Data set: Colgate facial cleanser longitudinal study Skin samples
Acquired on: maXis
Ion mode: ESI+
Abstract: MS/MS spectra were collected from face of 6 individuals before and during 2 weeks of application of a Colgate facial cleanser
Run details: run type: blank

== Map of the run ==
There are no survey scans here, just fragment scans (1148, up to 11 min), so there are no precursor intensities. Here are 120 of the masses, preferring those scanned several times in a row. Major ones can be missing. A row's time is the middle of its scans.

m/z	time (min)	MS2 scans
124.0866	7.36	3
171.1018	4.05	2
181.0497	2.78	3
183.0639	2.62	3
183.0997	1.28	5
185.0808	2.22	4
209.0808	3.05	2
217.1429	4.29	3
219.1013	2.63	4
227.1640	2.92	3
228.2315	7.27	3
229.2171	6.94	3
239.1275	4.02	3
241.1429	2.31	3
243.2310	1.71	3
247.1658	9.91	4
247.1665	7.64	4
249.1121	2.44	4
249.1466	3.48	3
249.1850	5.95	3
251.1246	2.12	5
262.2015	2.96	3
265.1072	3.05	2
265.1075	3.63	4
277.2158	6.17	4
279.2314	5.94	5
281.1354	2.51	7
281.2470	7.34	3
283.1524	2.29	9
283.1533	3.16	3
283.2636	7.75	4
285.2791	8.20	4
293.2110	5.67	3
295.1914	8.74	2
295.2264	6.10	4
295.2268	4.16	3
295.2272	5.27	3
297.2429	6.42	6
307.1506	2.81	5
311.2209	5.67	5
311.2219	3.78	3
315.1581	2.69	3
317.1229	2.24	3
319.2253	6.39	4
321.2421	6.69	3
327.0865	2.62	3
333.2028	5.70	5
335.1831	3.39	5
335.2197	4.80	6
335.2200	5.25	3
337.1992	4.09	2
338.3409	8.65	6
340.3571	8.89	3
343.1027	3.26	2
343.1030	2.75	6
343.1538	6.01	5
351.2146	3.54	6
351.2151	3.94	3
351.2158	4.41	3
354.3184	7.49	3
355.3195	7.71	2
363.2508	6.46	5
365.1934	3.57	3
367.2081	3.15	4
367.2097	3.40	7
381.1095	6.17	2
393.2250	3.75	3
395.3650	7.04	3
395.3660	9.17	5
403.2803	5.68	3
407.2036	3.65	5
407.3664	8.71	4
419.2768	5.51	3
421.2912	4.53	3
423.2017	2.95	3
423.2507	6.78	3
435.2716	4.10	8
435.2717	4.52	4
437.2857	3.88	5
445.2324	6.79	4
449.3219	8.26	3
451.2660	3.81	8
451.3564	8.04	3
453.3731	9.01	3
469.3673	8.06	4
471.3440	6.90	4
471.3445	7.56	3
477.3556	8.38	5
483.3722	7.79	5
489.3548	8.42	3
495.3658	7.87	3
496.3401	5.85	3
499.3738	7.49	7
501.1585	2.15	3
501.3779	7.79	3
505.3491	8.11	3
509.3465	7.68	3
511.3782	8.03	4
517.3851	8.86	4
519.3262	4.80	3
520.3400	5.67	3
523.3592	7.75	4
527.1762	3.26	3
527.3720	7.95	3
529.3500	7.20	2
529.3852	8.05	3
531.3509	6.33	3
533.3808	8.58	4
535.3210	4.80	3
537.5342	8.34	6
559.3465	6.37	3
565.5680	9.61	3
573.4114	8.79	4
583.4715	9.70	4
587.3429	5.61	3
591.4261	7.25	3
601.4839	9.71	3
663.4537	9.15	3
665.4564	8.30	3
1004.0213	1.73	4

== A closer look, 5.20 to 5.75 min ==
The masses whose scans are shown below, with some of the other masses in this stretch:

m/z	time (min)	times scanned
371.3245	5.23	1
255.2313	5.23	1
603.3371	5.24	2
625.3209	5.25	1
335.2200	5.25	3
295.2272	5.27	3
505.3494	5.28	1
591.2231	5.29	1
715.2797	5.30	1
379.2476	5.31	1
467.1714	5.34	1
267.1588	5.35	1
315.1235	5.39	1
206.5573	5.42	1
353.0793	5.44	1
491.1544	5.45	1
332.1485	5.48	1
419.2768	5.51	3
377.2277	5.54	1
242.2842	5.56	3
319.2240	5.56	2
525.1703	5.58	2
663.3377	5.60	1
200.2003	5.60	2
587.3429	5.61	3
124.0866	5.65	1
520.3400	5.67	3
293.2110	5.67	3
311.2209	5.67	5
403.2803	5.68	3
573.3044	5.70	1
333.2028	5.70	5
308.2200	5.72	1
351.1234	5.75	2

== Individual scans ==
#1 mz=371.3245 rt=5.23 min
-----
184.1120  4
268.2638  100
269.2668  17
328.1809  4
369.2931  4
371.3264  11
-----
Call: Tentative composition C21H43N2O3+. A better scan would help confirm this. (p = 0.80).
Peaks:
- 371.3264 C21H43N2O3+ (precursor)
- 268.2638 C17H34NO+

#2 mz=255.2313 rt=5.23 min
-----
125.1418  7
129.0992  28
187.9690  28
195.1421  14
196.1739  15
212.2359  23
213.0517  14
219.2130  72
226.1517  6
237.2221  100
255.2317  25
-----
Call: Likely formula C16H30O2 ([M+H]+, ion C16H31O2+).

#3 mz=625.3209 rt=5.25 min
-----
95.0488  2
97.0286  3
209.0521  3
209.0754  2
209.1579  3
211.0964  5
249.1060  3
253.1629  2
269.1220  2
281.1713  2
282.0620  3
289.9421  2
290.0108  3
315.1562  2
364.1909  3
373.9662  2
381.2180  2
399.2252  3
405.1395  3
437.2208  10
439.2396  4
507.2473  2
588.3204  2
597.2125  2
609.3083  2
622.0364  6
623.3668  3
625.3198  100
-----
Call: Tentative composition C30H50NaO12+. A better scan would help confirm this.

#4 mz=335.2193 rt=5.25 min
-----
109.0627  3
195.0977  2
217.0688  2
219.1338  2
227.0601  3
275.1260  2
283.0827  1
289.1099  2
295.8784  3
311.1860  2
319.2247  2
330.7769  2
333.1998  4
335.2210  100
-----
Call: Tentative composition C18H32NaO4+. A better scan would help confirm this.

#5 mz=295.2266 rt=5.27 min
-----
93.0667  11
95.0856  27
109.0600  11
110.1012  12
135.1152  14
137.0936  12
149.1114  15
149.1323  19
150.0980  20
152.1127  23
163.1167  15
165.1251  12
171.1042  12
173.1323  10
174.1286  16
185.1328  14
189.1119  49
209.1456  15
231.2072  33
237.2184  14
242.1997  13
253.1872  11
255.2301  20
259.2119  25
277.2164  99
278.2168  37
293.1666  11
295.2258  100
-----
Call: Composition C18H31O3+; not identified further. Much of the strong signal is not assigned to this ion.

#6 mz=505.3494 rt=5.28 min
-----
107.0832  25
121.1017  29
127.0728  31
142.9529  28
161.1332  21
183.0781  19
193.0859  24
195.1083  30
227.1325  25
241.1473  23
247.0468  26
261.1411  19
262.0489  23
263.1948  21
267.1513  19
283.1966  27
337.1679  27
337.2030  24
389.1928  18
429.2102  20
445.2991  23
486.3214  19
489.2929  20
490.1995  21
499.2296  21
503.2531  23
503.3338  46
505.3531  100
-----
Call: Tentative composition C30H49O6+. A better scan would help confirm this. Much of the strong signal is not assigned to this ion.

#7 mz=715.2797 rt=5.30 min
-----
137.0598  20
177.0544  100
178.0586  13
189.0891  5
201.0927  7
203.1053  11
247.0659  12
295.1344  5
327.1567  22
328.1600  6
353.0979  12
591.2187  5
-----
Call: Likely COc1cc(C=CC(=O)OCC(Cc2ccc(O)c(OC)c2)C(COC(=O)C=Cc2ccc(O)c(OC)c2)Cc2ccc(O)c(OC)c2)ccc1O (C40H42O12, [M+H]+). (p = 0.71). Likely class: Dibenzylbutane lignans.
Peaks:
- 591.2187 C33H35O10+
- 327.1567 C20H23O4+
- 295.1344 C19H19O3+
- 247.0659 C6H15O10+
- 203.1053 C13H15O2+
- 189.0891 C12H13O2+
- 177.0544 C10H9O3+ feruloyl acylium
- 137.0598 C8H9O2+ (piece *Cc1ccc(O)c(OC)c1)
Candidates for C40H42O12 [M+H]+, with the chance of each:
- 71% COc1cc(C=CC(=O)OCC(Cc2ccc(O)c(OC)c2)C(COC(=O)C=Cc2ccc(O)c(OC)c2)Cc2ccc(O)c(OC)c2)ccc1O
- 4% COc1ccc(C=CC(=O)OCC(Cc2ccc(O)c(OC)c2)C(COC(=O)C=Cc2ccc(O)c(OC)c2)Cc2ccc(O)c(OC)c2)cc1O
- 25% none of these

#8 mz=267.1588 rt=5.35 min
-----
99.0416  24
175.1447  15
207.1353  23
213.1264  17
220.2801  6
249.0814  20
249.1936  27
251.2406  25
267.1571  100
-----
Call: Tentative composition C15H23O4+. A better scan would help confirm this.

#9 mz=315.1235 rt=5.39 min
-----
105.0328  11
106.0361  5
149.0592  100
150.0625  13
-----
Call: Likely formula C18H18O5 ([M+H]+, ion C18H19O5+). A better scan would help confirm this. (p = 0.81).
Peaks:
- 149.0592 C9H9O2+
- 105.0328 C7H5O+
Candidates for C18H18O5 [M+H]+, with the chance of each:
- 25% Diethylene glycol dibenzoate, O=C(OCCOCCOC(=O)c1ccccc1)c1ccccc1
- 75% none of these

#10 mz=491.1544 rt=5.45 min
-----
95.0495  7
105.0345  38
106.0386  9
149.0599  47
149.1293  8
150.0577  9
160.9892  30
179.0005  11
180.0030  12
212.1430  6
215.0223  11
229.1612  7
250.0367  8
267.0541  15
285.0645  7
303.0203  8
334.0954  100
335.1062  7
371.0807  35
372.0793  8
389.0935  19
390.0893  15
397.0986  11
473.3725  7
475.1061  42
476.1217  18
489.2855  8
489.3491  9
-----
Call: Tentative composition C24H27O11+. A better scan would help confirm this. Much of the strong signal is not assigned to this ion.

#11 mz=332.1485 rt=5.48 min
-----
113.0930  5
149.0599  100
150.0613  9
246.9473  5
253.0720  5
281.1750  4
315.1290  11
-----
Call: Likely formula C18H18O5 ([M+NH4]+, ion C18H22NO5+). A better scan would help confirm this. (p = 0.71).
Peaks:
- 149.0599 C9H9O2+
Candidates for C18H18O5 [M+NH4]+, with the chance of each:
- 32% Diethylene glycol dibenzoate, O=C(OCCOCCOC(=O)c1ccccc1)c1ccccc1
- 68% none of these

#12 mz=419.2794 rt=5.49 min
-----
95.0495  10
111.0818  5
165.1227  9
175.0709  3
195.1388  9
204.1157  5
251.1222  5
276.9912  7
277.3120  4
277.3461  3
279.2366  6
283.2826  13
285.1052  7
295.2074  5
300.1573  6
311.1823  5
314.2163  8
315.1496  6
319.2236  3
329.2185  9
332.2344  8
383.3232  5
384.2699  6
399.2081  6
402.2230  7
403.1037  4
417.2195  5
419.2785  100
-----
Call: Tentative composition C25H39O5+. A better scan would help confirm this.

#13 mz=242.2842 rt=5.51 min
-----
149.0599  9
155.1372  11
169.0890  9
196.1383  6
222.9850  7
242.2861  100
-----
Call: Tentative composition C16H36N+.

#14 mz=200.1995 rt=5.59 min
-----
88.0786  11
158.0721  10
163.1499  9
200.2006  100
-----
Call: Composition C12H26NO+; not identified further. A better scan would help confirm this.

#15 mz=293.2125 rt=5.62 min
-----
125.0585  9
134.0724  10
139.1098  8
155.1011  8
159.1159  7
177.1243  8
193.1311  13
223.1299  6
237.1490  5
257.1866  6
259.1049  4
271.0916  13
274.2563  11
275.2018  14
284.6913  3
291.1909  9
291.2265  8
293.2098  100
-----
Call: Composition C18H29O3+; not identified further. A better scan would help confirm this.

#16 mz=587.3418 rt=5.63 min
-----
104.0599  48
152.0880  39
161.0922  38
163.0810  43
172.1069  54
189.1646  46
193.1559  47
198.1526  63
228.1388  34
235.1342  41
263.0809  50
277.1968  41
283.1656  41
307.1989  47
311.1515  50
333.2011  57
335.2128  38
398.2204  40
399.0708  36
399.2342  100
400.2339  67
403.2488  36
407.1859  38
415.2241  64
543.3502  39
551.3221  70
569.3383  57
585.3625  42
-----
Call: Tentative composition C30H51O11+. A better scan would help confirm this. Much of the strong signal is not assigned to this ion.

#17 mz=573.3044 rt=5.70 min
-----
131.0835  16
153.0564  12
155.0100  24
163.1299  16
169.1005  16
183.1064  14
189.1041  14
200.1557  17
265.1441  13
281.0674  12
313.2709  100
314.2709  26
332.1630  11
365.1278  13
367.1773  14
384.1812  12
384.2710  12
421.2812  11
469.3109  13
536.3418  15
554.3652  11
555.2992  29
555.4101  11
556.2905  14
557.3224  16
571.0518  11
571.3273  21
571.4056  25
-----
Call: Tentative composition C25H50O12P+. A better scan would help confirm this.

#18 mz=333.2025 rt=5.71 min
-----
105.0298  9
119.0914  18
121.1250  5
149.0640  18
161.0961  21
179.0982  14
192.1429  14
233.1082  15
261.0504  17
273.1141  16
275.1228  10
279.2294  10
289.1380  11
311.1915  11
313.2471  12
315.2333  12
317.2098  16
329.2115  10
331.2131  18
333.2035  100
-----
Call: Tentative composition C20H29O4+. A better scan would help confirm this.

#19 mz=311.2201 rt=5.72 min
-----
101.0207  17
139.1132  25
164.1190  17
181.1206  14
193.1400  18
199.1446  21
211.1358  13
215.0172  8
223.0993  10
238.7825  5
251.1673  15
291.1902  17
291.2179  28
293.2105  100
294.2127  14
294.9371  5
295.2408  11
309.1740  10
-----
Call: Composition C18H31O4+; not identified further. A better scan would help confirm this.

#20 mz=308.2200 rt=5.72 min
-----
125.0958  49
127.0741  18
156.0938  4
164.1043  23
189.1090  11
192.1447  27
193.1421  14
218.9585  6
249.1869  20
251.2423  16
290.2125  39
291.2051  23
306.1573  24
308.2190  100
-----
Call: Tentative composition C18H30NO3+. A better scan would help confirm this.

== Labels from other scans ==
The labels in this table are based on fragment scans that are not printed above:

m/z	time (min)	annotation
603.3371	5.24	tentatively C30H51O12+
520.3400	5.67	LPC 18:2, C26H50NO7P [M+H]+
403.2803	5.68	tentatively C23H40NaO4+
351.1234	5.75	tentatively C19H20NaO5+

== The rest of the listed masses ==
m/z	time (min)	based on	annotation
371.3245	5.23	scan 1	tentatively C21H43N2O3+
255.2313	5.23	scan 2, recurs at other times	probably C16H30O2 [M+H]+ (perhaps background, or a peak's tail)
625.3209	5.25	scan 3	tentatively C30H50NaO12+
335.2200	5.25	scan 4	tentatively C18H32NaO4+
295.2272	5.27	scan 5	probably C18H31O3+ (the spectrum may be mixed)
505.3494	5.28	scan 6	tentatively C30H49O6+ (the spectrum may be mixed)
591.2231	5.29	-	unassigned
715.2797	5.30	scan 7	likely COc1cc(C=CC(=O)OCC(Cc2ccc(O)c(OC)c2)C(COC(=O)C=Cc2ccc(O)c(OC)c2)Cc2ccc(O)c(OC)c2)ccc1O, C40H42O12 [M+H]+
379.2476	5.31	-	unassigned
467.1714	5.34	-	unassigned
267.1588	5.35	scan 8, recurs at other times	tentatively C15H23O4+ (perhaps background, or a peak's tail)
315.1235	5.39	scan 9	probably C18H18O5 [M+H]+
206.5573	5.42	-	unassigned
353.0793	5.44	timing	probably [M+K]+ of the molecule that gives 315.1235 (C18H18O5)
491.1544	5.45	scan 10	tentatively C24H27O11+ (the spectrum may be mixed)
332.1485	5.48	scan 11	probably C18H18O5 [M+NH4]+
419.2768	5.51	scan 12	tentatively C25H39O5+
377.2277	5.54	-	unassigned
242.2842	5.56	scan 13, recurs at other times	tentatively C16H36N+ (perhaps background, or a peak's tail)
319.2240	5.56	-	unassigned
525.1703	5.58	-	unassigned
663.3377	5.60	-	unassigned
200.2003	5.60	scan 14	probably C12H26NO+
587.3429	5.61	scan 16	tentatively C30H51O11+ (the spectrum may be mixed)
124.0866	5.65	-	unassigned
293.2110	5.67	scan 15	probably C18H29O3+
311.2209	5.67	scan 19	probably C18H31O4+
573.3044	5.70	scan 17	tentatively C25H50O12P+
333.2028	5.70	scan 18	tentatively C20H29O4+
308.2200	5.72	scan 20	tentatively C18H30NO3+

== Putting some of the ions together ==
- At 5.39 min, 2 masses probably come from one molecule, C18H18O5: 315.1235 [M+H]+ and 353.0793 [M+K]+.